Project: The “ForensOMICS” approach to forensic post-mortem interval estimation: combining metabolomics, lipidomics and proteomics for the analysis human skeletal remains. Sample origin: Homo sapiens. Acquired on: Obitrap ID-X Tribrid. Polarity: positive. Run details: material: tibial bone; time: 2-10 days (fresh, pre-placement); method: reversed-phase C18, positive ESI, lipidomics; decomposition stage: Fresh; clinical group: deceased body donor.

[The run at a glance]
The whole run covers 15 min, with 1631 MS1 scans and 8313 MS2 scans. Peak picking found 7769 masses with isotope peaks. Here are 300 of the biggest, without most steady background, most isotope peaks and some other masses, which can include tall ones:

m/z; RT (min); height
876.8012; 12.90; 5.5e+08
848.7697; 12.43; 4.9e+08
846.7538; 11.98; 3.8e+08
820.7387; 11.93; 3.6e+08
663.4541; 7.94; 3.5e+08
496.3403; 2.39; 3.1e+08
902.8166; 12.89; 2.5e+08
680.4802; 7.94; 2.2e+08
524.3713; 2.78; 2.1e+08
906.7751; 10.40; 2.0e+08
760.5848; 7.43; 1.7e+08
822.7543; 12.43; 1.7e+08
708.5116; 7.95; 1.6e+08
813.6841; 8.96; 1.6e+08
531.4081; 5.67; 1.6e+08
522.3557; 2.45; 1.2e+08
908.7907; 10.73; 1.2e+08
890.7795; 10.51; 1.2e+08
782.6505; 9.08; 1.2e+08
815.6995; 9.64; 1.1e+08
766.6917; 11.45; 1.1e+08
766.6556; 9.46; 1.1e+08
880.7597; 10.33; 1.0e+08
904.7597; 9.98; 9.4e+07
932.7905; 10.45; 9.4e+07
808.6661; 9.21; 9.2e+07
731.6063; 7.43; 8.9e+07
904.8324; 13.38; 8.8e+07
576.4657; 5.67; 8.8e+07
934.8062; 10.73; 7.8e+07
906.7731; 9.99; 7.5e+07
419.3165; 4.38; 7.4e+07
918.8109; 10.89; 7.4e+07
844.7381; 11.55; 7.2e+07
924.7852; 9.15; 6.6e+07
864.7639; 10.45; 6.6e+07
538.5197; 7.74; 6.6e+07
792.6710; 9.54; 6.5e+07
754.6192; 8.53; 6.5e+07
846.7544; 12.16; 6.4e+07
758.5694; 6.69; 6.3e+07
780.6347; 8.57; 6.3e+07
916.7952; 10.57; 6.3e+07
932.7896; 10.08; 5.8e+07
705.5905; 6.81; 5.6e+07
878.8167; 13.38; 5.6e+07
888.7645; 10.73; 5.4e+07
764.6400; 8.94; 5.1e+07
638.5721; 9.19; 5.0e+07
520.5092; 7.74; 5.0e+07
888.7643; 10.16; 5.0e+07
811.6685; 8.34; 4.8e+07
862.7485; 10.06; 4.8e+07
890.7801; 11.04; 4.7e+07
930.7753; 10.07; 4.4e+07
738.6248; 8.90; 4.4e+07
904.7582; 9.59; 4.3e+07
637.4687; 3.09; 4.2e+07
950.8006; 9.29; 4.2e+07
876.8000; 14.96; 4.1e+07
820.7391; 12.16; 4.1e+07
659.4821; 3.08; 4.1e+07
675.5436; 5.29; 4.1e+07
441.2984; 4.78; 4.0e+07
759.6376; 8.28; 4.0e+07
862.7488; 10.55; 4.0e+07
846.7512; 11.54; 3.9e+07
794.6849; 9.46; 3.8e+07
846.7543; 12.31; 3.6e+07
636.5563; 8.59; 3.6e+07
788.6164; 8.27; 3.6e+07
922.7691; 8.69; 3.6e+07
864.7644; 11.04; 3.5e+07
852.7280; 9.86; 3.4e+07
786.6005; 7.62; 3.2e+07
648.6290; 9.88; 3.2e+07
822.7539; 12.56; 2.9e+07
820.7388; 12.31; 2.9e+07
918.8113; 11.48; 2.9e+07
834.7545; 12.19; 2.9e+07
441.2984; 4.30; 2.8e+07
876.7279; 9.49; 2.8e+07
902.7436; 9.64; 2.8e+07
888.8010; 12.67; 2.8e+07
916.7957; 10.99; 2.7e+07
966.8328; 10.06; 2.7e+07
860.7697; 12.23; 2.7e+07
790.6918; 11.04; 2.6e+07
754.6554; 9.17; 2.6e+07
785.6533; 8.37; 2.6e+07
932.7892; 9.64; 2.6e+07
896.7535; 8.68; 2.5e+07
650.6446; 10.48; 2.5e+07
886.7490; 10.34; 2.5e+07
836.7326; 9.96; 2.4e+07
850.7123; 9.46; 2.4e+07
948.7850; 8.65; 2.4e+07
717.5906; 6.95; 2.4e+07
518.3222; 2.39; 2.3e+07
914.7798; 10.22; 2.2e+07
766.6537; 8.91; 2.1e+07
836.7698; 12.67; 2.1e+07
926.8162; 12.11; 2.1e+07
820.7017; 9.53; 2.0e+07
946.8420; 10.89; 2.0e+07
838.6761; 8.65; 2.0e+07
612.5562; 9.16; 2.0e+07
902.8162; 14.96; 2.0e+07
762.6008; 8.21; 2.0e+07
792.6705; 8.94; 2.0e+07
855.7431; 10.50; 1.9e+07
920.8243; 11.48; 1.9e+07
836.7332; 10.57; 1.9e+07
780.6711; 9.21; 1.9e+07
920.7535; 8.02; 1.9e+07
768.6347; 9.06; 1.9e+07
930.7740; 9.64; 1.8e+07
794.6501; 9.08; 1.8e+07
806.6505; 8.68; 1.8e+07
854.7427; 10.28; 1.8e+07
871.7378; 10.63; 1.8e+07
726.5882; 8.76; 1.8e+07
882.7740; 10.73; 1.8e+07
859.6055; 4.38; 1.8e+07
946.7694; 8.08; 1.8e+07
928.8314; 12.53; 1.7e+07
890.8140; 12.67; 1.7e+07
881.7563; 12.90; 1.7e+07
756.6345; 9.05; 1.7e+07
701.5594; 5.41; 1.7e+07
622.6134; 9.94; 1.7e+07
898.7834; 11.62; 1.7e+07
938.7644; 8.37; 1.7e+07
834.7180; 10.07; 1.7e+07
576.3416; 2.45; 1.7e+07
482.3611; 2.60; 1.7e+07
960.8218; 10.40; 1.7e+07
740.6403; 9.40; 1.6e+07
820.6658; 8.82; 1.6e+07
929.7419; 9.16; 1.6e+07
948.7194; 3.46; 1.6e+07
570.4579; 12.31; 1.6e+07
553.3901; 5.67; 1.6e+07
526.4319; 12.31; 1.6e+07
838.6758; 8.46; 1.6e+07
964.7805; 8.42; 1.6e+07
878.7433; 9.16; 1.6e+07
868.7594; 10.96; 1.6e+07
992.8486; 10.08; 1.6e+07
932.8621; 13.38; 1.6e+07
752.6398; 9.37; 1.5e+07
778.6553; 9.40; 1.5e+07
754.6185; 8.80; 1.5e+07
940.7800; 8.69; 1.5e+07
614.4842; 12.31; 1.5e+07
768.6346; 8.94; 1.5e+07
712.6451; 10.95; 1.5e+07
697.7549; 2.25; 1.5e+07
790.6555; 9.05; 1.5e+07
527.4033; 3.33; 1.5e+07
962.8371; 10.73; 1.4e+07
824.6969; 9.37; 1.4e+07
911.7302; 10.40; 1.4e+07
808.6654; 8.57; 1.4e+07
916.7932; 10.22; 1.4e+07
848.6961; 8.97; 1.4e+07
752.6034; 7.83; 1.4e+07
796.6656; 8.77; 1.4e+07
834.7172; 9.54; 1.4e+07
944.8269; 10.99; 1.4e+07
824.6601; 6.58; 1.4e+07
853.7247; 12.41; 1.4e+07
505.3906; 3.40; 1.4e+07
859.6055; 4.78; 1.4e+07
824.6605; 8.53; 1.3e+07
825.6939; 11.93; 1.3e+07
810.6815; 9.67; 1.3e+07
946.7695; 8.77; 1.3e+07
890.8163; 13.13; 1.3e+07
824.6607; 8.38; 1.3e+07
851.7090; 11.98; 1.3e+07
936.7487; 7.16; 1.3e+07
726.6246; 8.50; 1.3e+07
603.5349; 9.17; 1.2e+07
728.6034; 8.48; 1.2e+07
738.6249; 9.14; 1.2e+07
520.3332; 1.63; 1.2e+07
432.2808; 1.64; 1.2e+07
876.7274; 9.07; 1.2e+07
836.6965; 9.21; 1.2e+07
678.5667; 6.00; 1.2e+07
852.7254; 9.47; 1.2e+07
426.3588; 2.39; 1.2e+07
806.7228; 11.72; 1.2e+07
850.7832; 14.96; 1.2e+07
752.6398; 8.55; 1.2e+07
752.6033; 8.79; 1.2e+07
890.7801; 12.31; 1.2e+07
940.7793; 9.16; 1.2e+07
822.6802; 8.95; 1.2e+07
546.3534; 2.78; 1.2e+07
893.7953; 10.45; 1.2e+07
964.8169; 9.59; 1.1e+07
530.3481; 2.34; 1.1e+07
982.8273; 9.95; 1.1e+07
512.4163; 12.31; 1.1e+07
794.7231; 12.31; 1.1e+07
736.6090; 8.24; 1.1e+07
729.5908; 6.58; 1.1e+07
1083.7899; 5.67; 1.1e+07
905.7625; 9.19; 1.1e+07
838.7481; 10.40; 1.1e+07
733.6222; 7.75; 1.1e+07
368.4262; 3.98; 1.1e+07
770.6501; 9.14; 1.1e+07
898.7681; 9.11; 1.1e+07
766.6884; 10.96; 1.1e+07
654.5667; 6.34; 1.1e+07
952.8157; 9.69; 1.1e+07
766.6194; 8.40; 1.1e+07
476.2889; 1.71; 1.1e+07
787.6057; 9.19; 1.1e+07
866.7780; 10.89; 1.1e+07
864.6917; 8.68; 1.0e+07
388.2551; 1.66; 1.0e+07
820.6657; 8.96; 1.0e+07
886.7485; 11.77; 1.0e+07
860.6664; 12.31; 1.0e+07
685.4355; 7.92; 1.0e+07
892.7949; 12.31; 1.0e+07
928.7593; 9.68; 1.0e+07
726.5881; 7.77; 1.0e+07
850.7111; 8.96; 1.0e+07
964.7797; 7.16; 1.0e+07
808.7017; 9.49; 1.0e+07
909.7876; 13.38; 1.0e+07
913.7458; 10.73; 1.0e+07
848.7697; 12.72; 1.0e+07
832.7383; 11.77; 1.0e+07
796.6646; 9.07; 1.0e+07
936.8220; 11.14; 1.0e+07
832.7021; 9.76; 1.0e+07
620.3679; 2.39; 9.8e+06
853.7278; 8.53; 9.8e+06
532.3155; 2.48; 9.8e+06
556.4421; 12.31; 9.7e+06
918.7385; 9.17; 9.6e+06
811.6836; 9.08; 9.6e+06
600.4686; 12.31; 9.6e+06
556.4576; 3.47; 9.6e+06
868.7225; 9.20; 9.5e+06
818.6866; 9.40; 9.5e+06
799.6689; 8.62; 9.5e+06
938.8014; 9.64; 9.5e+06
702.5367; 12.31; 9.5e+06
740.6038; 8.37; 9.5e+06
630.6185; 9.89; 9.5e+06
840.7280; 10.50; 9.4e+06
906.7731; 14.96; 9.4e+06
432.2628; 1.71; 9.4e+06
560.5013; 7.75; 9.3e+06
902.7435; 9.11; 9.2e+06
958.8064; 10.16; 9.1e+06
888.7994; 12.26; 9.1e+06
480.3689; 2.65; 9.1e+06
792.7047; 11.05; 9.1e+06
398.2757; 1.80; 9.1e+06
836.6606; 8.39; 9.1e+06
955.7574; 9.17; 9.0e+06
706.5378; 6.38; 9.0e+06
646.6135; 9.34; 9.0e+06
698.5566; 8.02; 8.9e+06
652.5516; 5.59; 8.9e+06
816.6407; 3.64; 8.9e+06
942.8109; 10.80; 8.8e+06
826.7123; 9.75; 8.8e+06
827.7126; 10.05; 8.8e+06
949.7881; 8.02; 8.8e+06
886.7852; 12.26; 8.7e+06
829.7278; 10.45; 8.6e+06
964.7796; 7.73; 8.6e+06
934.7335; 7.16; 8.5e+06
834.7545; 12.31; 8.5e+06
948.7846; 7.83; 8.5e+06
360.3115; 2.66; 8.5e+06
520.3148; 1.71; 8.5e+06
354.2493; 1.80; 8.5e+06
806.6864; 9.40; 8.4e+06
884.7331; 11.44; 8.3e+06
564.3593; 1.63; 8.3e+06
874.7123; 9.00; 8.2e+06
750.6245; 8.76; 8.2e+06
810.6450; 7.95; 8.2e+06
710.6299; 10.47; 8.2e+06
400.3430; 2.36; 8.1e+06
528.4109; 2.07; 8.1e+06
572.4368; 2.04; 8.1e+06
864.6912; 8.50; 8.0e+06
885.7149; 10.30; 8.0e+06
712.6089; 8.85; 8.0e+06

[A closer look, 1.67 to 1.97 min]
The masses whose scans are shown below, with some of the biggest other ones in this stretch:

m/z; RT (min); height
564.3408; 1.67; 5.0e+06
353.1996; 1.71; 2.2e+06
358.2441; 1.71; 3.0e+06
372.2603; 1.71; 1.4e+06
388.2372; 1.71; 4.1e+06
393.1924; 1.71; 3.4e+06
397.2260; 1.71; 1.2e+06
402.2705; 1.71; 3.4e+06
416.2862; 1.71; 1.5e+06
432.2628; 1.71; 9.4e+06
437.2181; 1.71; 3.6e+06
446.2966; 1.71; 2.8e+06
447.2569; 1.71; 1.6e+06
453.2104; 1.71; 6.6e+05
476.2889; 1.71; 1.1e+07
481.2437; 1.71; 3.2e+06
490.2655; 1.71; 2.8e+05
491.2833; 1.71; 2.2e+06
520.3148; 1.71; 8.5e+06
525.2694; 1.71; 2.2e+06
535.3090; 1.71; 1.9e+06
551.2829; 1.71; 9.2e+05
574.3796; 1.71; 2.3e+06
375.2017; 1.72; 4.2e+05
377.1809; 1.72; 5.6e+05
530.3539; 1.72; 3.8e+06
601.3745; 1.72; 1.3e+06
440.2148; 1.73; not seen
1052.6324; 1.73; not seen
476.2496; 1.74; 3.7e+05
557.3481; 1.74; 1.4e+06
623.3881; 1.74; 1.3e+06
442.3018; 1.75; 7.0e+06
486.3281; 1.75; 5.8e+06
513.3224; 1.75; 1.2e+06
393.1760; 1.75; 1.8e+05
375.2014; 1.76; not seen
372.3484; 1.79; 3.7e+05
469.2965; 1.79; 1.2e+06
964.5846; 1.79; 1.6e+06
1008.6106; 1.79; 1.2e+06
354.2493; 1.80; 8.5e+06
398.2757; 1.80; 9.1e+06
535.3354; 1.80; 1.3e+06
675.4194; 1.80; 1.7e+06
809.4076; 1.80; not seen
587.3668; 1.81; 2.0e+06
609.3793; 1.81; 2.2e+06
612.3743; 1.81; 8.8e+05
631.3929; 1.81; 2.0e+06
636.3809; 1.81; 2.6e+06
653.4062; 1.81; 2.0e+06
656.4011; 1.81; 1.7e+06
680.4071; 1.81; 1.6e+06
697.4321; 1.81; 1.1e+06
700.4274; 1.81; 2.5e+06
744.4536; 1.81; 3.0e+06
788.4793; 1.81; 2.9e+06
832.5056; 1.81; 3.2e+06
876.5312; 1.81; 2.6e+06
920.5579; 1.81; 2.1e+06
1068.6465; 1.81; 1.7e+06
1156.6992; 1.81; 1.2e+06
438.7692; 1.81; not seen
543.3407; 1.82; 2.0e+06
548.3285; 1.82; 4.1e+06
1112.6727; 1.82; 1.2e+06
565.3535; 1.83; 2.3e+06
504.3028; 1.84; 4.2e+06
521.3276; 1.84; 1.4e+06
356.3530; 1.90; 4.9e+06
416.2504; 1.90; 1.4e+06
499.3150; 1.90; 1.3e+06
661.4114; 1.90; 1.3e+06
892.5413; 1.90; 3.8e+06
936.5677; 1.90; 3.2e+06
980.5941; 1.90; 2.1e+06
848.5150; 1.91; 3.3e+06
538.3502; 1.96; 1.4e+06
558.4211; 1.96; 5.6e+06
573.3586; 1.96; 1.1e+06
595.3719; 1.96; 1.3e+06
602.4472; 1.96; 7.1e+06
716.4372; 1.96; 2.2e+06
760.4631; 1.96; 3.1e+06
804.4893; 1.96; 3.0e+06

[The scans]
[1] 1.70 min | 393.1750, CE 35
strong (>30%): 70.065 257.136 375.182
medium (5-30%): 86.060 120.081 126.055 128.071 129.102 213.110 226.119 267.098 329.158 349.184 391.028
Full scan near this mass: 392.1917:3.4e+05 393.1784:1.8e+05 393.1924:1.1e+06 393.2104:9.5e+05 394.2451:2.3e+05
Best ion formula, uncertain: C18H25N4O6+. A better scan would help confirm this. Confidence 0.76. The spectrum may be mixed.

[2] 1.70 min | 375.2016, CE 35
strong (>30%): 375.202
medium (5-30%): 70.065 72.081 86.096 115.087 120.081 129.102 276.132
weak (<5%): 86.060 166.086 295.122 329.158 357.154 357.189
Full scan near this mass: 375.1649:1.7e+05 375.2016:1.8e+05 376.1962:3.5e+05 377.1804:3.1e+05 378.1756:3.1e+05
Low-mass fragments fit 129.102 C6H13N2O+, 120.081 C8H10N+, 115.087 C5H11N2O+, 72.081 C4H10N+, 70.065 C4H8N+. No formula scored well. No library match.

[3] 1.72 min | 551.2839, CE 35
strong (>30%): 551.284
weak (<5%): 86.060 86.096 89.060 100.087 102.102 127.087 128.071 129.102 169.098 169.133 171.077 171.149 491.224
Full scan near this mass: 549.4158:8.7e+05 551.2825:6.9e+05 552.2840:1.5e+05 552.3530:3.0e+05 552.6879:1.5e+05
Low-mass fragments fit 169.133 C9H17N2O+, 129.102 C6H13N2O+, 127.087 C6H11N2O+, 102.102 C4H12N3+, 100.087 C4H10N3+. Tentative formulas, best first: C23H44N4O9P+ 0.17. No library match.

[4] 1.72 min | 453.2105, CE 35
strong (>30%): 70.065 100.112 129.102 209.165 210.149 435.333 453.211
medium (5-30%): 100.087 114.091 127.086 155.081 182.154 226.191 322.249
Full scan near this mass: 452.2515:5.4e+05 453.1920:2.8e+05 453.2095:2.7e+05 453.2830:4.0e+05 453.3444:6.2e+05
Low-mass fragments fit 129.102 C6H13N2O+, 127.086 C6H11N2O+, 114.091 C6H12NO+, 100.112 C6H14N+, 70.065 C4H8N+. No formula scored well. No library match. The spectrum may be mixed.

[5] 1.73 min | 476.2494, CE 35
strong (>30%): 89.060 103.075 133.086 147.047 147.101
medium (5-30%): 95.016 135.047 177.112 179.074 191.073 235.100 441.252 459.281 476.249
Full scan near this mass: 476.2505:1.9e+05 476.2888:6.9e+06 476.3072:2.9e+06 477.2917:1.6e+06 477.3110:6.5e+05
Low-mass fragments fit 147.101 C7H15O3+, 103.075 C5H11O2+, 89.060 C4H9O2+. No formula scored well. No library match. The spectrum may be mixed.

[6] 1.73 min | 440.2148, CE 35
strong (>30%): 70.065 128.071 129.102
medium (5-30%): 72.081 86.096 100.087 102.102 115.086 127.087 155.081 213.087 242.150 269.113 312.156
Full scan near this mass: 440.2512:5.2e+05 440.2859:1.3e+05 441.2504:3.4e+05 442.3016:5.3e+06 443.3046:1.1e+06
Low-mass fragments fit 129.102 C6H13N2O+, 128.071 C6H10NO2+, 100.087 C4H10N3+, 72.081 C4H10N+, 70.065 C4H8N+. No formula scored well. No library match.

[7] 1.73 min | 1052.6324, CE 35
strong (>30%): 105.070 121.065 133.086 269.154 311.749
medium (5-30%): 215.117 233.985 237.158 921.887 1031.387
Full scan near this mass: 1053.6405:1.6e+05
Low-mass fragments fit 121.065 C8H9O+, 105.070 C8H9+. No formula scored well. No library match.

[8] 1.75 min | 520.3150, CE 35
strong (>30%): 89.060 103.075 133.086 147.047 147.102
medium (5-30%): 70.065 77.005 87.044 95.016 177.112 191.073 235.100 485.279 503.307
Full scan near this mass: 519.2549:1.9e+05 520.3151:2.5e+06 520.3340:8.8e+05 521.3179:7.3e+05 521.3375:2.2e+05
Low-mass fragments fit 147.102 C7H15O3+, 103.075 C5H11O2+, 89.060 C4H9O2+, 87.044 C4H7O2+, 70.065 C4H8N+. No formula scored well. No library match.

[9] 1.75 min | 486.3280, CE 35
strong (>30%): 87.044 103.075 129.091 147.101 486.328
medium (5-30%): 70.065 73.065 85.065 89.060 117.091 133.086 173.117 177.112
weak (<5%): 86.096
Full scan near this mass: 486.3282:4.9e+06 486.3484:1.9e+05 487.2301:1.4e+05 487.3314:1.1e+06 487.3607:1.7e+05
[M+NH4]+ of C22H44O10; best candidate, uncertain: C=CCOCCOCCOCCOCCOCCOCCOCCOCCOCCOC. Confidence 0.60. Class: Organooxygen compounds.
Possible structures for C22H44O10 [M+NH4]+ (probability): C=CCOCCOCCOCCOCCOCCOCCOCCOCCOCCOC 0.60; something else 0.40

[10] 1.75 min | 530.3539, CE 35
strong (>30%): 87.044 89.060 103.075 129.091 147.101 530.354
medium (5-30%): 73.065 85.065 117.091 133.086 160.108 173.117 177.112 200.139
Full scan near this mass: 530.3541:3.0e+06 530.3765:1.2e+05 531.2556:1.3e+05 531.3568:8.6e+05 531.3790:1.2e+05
[M+NH4]+ of C24H48O11; best candidate, uncertain: C=CCOCCOCCOCCOCCOCCOCCOCCOCCOCCOCCOC. Confidence 0.50.
Possible structures for C24H48O11 [M+NH4]+ (probability): C=CCOCCOCCOCCOCCOCCOCCOCCOCCOCCOCCOC 0.50; C=COCCCOCCOCCOCCOCCOCCOCCOCCOCCOCCOC 0.03; something else 0.47

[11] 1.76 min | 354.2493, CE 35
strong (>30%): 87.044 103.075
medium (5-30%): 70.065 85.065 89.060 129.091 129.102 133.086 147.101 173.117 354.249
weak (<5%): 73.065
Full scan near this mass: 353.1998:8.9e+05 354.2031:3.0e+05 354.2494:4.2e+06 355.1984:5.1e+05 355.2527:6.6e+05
Ion C16H36NO7+, likely [M+NH4]+ of C16H32O7; structure open. Confidence 0.86. Class: Organooxygen compounds.

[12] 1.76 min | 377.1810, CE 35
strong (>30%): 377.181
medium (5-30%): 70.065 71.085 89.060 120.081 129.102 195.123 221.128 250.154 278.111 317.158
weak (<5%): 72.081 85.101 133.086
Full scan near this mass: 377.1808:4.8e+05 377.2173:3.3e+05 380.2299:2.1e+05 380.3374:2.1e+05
Best ion formula, uncertain: C16H26N4NaO5+. A better scan would help confirm this. Confidence 0.73.

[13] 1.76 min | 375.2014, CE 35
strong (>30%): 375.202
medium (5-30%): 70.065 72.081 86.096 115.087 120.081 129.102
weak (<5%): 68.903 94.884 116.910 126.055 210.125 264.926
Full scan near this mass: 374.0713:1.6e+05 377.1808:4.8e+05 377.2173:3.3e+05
Low-mass fragments fit 129.102 C6H13N2O+, 120.081 C8H10N+, 86.096 C5H12N+, 72.081 C4H10N+, 70.065 C4H8N+. No formula scored well. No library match.

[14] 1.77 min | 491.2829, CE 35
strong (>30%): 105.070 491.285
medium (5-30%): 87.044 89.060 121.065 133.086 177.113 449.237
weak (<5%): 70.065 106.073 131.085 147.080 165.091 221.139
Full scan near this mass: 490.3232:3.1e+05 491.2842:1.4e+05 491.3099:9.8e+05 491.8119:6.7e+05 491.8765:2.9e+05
Elutes with scan 9, and together they fit one molecule, C22H44O10, as [M+NH4]+ there and [M+Na]+ here. Going by this scan only: Low-mass fragments fit 121.065 C8H9O+, 105.070 C8H9+, 89.060 C4H9O2+, 87.044 C4H7O2+, 70.065 C4H8N+. No formula scored well. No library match. The spectrum may be mixed.

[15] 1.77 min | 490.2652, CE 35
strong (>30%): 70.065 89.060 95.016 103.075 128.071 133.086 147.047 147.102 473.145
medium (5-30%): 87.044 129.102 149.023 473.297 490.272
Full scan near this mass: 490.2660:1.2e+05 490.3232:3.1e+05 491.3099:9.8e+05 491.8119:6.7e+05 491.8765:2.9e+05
Best ion formula, uncertain: C24H36N5O6+. A better scan would help confirm this. Confidence 0.73. The spectrum may be mixed.

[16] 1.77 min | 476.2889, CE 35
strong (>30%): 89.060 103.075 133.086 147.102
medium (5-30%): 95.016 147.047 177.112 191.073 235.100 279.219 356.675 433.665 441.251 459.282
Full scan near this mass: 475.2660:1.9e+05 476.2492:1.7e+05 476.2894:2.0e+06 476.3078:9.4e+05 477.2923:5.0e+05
Low-mass fragments fit 147.102 C7H15O3+, 103.075 C5H11O2+, 89.060 C4H9O2+. No formula scored well. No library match.

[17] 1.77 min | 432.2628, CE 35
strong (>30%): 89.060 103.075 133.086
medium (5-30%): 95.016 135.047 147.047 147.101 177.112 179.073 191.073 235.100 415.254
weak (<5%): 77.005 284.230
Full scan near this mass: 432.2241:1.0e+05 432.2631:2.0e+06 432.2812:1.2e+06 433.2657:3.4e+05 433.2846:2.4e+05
Low-mass fragments fit 147.101 C7H15O3+, 103.075 C5H11O2+, 89.060 C4H9O2+. No formula scored well. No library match.

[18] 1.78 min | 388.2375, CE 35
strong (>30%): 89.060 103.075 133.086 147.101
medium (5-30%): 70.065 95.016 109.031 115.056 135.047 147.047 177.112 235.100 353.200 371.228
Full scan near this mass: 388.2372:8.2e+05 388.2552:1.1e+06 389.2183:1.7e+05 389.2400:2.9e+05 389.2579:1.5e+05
Low-mass fragments fit 147.101 C7H15O3+, 103.075 C5H11O2+, 89.060 C4H9O2+, 70.065 C4H8N+. No formula scored well. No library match. The spectrum may be mixed.

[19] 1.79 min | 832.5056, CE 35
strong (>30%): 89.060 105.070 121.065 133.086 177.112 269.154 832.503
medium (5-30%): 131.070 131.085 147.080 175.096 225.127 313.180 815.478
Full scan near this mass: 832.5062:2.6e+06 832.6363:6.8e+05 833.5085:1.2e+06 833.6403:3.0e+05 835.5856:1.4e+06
Precursor loses NH3 to 815.478. Ion C42H74NO15+, likely [M+NH4]+ of C42H70O15; structure open. Confidence 0.81.

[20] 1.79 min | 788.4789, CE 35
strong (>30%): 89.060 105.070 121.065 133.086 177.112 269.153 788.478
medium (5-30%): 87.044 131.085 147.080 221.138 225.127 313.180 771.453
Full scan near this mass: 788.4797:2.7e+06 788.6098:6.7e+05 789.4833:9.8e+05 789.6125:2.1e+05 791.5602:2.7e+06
Precursor loses NH3 to 771.453. Ion C40H70NO14+, likely [M+NH4]+ of C40H66O14; structure open. Confidence 0.78.

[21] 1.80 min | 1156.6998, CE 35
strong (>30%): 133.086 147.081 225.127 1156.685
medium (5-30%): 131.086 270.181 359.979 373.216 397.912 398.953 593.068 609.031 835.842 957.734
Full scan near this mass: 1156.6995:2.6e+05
Low-mass fragments fit 131.086 C10H11+. No formula scored well. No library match.

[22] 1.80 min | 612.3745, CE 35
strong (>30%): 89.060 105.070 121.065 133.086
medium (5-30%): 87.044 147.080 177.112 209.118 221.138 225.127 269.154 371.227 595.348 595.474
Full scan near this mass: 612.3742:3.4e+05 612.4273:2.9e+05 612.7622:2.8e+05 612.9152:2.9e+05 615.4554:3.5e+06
Ion C32H54NO10+, likely [M+NH4]+ of C32H50O10; structure open. Confidence 0.88. The spectrum may be mixed.
Possible structures for C32H50O10 [M+NH4]+ (probability): CC(c1ccccc1)c1ccc(OCCOCCOCCOCCOCCOCCOCCOCCOCCO)cc1 (in silico) 0.09; OCCOCCOCCOCCOCCOCCOCCOCCOCCOc1ccccc1CCc1ccccc1 (in silico) 0.03; something else 0.88

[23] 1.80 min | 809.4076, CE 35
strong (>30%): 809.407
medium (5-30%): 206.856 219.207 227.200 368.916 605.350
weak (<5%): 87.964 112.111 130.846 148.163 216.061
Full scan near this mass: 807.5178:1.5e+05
Best ion formula, uncertain: C40H66KO14+. Another ion of the same compound would help confirm this.

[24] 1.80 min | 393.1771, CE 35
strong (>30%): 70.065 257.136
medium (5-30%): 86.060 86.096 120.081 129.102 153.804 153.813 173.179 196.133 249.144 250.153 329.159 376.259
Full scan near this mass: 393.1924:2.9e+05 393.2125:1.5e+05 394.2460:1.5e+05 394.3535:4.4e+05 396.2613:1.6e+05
Precursor loses CH2O2 + H2O to 329.159. Best ion formula, uncertain: C18H25N4O6+. Confidence 0.56.

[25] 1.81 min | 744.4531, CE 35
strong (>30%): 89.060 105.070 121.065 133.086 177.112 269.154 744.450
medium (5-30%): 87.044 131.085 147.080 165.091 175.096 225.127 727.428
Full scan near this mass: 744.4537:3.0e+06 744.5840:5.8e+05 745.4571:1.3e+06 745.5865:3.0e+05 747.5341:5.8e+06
Ion C38H66NO13+, likely [M+NH4]+ of C38H62O13; structure open. Confidence 0.88.

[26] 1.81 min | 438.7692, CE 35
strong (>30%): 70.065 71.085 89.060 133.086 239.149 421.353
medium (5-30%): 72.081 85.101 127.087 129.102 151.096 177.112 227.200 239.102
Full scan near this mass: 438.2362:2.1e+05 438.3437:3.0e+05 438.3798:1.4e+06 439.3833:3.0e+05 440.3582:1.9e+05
Low-mass fragments fit 129.102 C6H13N2O+, 89.060 C4H9O2+, 85.101 C6H13+, 71.085 C5H11+, 70.065 C4H8N+. No formula scored well. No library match.

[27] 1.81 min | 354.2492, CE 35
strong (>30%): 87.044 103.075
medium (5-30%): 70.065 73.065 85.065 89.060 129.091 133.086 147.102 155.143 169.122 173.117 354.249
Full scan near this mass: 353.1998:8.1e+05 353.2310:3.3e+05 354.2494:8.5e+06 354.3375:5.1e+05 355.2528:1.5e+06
Ion C16H36NO7+, likely [M+NH4]+ of C16H32O7; structure open. Confidence 0.82. Class: Organooxygen compounds. A better scan would help confirm this.

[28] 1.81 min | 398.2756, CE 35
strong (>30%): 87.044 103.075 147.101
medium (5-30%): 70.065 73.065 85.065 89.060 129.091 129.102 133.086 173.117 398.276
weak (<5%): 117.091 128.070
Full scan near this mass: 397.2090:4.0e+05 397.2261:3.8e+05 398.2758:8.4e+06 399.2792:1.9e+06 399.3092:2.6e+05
[M+NH4]+ of C18H36O8; best candidate, uncertain: C=CCOCCOCCOCCOCCOCCOCCOCCOC. Confidence 0.68. Class: Organooxygen compounds.
Possible structures for C18H36O8 [M+NH4]+ (probability): C=CCOCCOCCOCCOCCOCCOCCOCCOC 0.68; something else 0.32

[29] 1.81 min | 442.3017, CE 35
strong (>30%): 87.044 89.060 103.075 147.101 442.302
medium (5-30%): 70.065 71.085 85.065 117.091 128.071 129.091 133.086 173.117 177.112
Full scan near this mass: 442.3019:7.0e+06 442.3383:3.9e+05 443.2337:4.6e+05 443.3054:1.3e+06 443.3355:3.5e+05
Ion C20H44NO9+, likely [M+NH4]+ of C20H40O9; structure open. Confidence 0.89.
Possible structures for C20H40O9 [M+NH4]+ (probability): C=CCOCCOCCOCCOCCOCCOCCOCCOCCOC 0.44; COCCOCCOCCOCCOCCOCCOCCC(=O)OC(C)(C)C 0.04; C=C(C)OCCOCCOCCOCCOCCOCCOCCOCCOC (in silico) 0.03; something else 0.49

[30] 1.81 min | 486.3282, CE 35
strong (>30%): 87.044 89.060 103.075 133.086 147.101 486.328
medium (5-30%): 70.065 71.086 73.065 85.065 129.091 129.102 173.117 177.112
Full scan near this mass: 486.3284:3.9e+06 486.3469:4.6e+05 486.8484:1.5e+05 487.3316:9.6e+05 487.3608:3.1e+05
[M+NH4]+ of C22H44O10; best candidate, uncertain: C=CCOCCOCCOCCOCCOCCOCCOCCOCCOCCOC. Confidence 0.60. Class: Organooxygen compounds.
Possible structures for C22H44O10 [M+NH4]+ (probability): C=CCOCCOCCOCCOCCOCCOCCOCCOCCOCCOC 0.60; something else 0.40

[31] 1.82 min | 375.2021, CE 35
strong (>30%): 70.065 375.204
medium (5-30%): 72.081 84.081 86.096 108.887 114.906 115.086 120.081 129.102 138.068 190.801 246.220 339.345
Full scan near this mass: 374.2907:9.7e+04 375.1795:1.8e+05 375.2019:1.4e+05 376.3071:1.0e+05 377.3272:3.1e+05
Low-mass fragments fit 129.102 C6H13N2O+, 120.081 C8H10N+, 115.086 C5H11N2O+, 86.096 C5H12N+, 70.065 C4H8N+. No formula scored well. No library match. The spectrum may be mixed.

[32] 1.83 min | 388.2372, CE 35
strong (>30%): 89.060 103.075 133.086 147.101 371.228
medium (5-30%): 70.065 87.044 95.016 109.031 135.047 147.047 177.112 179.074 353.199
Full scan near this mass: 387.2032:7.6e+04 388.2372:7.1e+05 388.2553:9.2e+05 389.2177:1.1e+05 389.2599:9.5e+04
Low-mass fragments fit 147.101 C7H15O3+, 103.075 C5H11O2+, 89.060 C4H9O2+, 87.044 C4H7O2+, 70.065 C4H8N+. No formula scored well. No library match. The spectrum may be mixed.

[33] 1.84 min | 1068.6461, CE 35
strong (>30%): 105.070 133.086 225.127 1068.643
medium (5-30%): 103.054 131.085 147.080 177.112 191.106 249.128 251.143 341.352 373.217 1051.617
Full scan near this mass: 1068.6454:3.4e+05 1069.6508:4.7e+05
Precursor loses NH3 to 1051.617. Low-mass fragments fit 131.085 C10H11+, 105.070 C8H9+, 103.054 C8H7+. No formula scored well. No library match.

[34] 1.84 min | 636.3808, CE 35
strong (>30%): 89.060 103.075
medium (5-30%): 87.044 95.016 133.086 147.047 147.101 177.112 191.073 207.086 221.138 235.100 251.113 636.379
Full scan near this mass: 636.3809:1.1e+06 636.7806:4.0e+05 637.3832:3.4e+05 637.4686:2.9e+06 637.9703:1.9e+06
Best ion formula, uncertain: C27H58NO15+. This spectrum alone may not be enough to confirm it. Confidence 0.73.
Possible structures for C27H54O15 [M+NH4]+ (probability): O=C(O)CCOCCOCCOCCOCCOCCOCCOCCOCCOCCOCCOCCOCCO 0.08; COC(=O)COCCOCCOCCOCCOCCOCCOCCOCCOCCOCCOCCOCCO 0.08; something else 0.84

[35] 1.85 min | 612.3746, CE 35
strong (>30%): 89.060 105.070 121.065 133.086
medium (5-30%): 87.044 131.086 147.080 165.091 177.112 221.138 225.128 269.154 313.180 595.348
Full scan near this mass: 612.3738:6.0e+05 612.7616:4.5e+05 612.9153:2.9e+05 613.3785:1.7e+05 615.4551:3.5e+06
Ion C32H54NO10+, likely [M+NH4]+ of C32H50O10; structure open. Confidence 0.89. The spectrum may be mixed.
Possible structures for C32H50O10 [M+NH4]+ (probability): CC(c1ccccc1)c1ccc(OCCOCCOCCOCCOCCOCCOCCOCCOCCO)cc1 (in silico) 0.09; OCCOCCOCCOCCOCCOCCOCCOCCOCCOc1ccccc1CCc1ccccc1 (in silico) 0.03; something else 0.88

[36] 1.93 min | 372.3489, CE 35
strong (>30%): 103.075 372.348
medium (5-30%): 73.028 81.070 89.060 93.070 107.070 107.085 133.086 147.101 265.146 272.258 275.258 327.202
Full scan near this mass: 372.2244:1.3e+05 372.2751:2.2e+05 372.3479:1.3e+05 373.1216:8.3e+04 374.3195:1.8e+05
Low-mass fragments fit 147.101 C7H15O3+, 107.070 C4H11O3+, 103.075 C5H11O2+, 89.060 C4H9O2+, 73.028 C3H5O2+. No formula scored well. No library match. The spectrum may be mixed.

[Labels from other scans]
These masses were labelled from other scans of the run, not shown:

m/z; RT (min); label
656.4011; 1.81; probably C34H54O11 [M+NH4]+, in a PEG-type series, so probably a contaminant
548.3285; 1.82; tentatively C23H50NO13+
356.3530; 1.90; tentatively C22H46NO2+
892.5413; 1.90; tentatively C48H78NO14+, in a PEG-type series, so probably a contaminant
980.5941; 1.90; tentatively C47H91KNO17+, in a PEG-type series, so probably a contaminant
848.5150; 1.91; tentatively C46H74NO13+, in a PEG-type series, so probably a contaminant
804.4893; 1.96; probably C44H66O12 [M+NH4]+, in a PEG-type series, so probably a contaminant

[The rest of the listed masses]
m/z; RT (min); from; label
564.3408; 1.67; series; probably a PEG-type polymer or detergent, one of a series with steps of C2H4O
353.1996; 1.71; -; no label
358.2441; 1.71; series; probably a PEG-type polymer or detergent, one of a series with steps of C2H4O
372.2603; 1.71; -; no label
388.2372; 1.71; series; probably a PEG-type polymer or detergent, one of a series with steps of C2H4O
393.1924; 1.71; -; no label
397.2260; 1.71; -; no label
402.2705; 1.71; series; probably a PEG-type polymer or detergent, one of a series with steps of C2H4O
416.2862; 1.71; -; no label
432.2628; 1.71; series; probably a PEG-type polymer or detergent, one of a series with steps of C2H4O
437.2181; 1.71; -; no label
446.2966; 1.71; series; probably a PEG-type polymer or detergent, one of a series with steps of C2H4O
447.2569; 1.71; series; probably a PEG-type polymer or detergent, one of a series with steps of C2H4O
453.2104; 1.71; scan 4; no label
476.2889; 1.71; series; probably a PEG-type polymer or detergent, one of a series with steps of C2H4O
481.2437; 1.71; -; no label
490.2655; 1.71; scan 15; tentatively C24H36N5O6+ (the spectrum may be mixed)
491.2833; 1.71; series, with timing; probably [M+Na]+ of the molecule that gives 486.3281 (tentatively C=CCOCCOCCOCCOCCOCCOCCOCCOCCOCCOC), usually a lab contaminant
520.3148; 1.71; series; probably a PEG-type polymer or detergent, one of a series with steps of C2H4O
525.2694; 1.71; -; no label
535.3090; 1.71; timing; probably [M+Na]+ of the molecule that gives 530.3539 (tentatively C=CCOCCOCCOCCOCCOCCOCCOCCOCCOCCOCCOC), usually a lab contaminant
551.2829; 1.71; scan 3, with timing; probably [M+K]+ of the molecule that gives 530.3539 (tentatively C=CCOCCOCCOCCOCCOCCOCCOCCOCCOCCOCCOC), usually a lab contaminant
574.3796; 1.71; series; probably a PEG-type polymer or detergent, one of a series with steps of C2H4O
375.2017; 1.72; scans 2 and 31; no label
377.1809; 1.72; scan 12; tentatively C16H26N4NaO5+
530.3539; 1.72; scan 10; tentatively C=CCOCCOCCOCCOCCOCCOCCOCCOCCOCCOCCOC, C24H48O11 [M+NH4]+, usually a lab contaminant
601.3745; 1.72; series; probably a PEG-type polymer or detergent, one of a series with steps of C2H4O
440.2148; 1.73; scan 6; no label
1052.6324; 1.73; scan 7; no label
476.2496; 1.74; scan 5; no label
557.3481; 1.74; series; probably a PEG-type polymer or detergent, one of a series with steps of C2H4O
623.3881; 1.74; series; probably a PEG-type polymer or detergent, one of a series with steps of C2H4O
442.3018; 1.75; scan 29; probably C20H40O9 [M+NH4]+, in a PEG-type series, so probably a contaminant
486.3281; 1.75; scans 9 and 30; tentatively C=CCOCCOCCOCCOCCOCCOCCOCCOCCOCCOC, C22H44O10 [M+NH4]+, usually a lab contaminant
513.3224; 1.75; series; probably a PEG-type polymer or detergent, one of a series with steps of C2H4O
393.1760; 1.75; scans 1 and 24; tentatively C18H25N4O6+ (the spectrum may be mixed)
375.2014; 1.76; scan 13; no label
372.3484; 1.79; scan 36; no label
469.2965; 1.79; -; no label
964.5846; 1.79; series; probably a PEG-type polymer or detergent, one of a series with steps of C2H4O
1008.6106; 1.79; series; probably a PEG-type polymer or detergent, one of a series with steps of C2H4O
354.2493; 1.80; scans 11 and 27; probably C16H32O7 [M+NH4]+, in a PEG-type series, so probably a contaminant
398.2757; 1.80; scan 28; tentatively C=CCOCCOCCOCCOCCOCCOCCOCCOC, C18H36O8 [M+NH4]+, usually a lab contaminant
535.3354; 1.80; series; probably a PEG-type polymer or detergent, one of a series with steps of C2H4O
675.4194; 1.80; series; probably a PEG-type polymer or detergent, one of a series with steps of C2H4O
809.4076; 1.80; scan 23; tentatively C40H66KO14+ (not in the survey scan, so doubtful)
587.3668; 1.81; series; probably a PEG-type polymer or detergent, one of a series with steps of C2H4O
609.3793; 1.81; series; probably a PEG-type polymer or detergent, one of a series with steps of C2H4O
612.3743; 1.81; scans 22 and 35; probably C32H50O10 [M+NH4]+ (the spectrum may be mixed)
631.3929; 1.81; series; probably a PEG-type polymer or detergent, one of a series with steps of C2H4O
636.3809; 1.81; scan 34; tentatively C27H58NO15+
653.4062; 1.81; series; probably a PEG-type polymer or detergent, one of a series with steps of C2H4O
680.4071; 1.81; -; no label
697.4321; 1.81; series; probably a PEG-type polymer or detergent, one of a series with steps of C2H4O
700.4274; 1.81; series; probably a PEG-type polymer or detergent, one of a series with steps of C2H4O
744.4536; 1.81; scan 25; probably C38H62O13 [M+NH4]+, in a PEG-type series, so probably a contaminant
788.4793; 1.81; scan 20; probably C40H66O14 [M+NH4]+, in a PEG-type series, so probably a contaminant
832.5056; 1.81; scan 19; probably C42H70O15 [M+NH4]+, in a PEG-type series, so probably a contaminant
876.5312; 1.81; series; probably a PEG-type polymer or detergent, one of a series with steps of C2H4O
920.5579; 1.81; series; probably a PEG-type polymer or detergent, one of a series with steps of C2H4O
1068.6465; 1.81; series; probably a PEG-type polymer or detergent, one of a series with steps of C2H4O
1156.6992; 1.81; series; probably a PEG-type polymer or detergent, one of a series with steps of C2H4O
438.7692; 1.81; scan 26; no label
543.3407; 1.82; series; probably a PEG-type polymer or detergent, one of a series with steps of C2H4O
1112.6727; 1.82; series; probably a PEG-type polymer or detergent, one of a series with steps of C2H4O
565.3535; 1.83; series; probably a PEG-type polymer or detergent, one of a series with steps of C2H4O
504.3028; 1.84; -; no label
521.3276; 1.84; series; probably a PEG-type polymer or detergent, one of a series with steps of C2H4O
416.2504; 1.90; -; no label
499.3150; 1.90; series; probably a PEG-type polymer or detergent, one of a series with steps of C2H4O
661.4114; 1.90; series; probably a PEG-type polymer or detergent, one of a series with steps of C2H4O
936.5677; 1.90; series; probably a PEG-type polymer or detergent, one of a series with steps of C2H4O
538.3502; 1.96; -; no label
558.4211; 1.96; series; probably a PEG-type polymer or detergent, one of a series with steps of C2H4O
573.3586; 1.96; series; probably a PEG-type polymer or detergent, one of a series with steps of C2H4O
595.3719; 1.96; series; probably a PEG-type polymer or detergent, one of a series with steps of C2H4O
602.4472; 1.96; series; probably a PEG-type polymer or detergent, one of a series with steps of C2H4O
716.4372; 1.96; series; probably a PEG-type polymer or detergent, one of a series with steps of C2H4O
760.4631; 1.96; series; probably a PEG-type polymer or detergent, one of a series with steps of C2H4O

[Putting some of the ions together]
- At 1.72 min, 3 masses probably come from one molecule, tentatively C=CCOCCOCCOCCOCCOCCOCCOCCOCCOCCOCCOC (C24H48O11), usually a lab contaminant: 530.3539 [M+NH4]+, 535.3090 [M+Na]+ and 551.2829 [M+K]+.
- At 1.75 min, 2 masses probably come from one molecule, tentatively C=CCOCCOCCOCCOCCOCCOCCOCCOCCOCCOC (C22H44O10), usually a lab contaminant: 486.3281 [M+NH4]+ and 491.2833 [M+Na]+.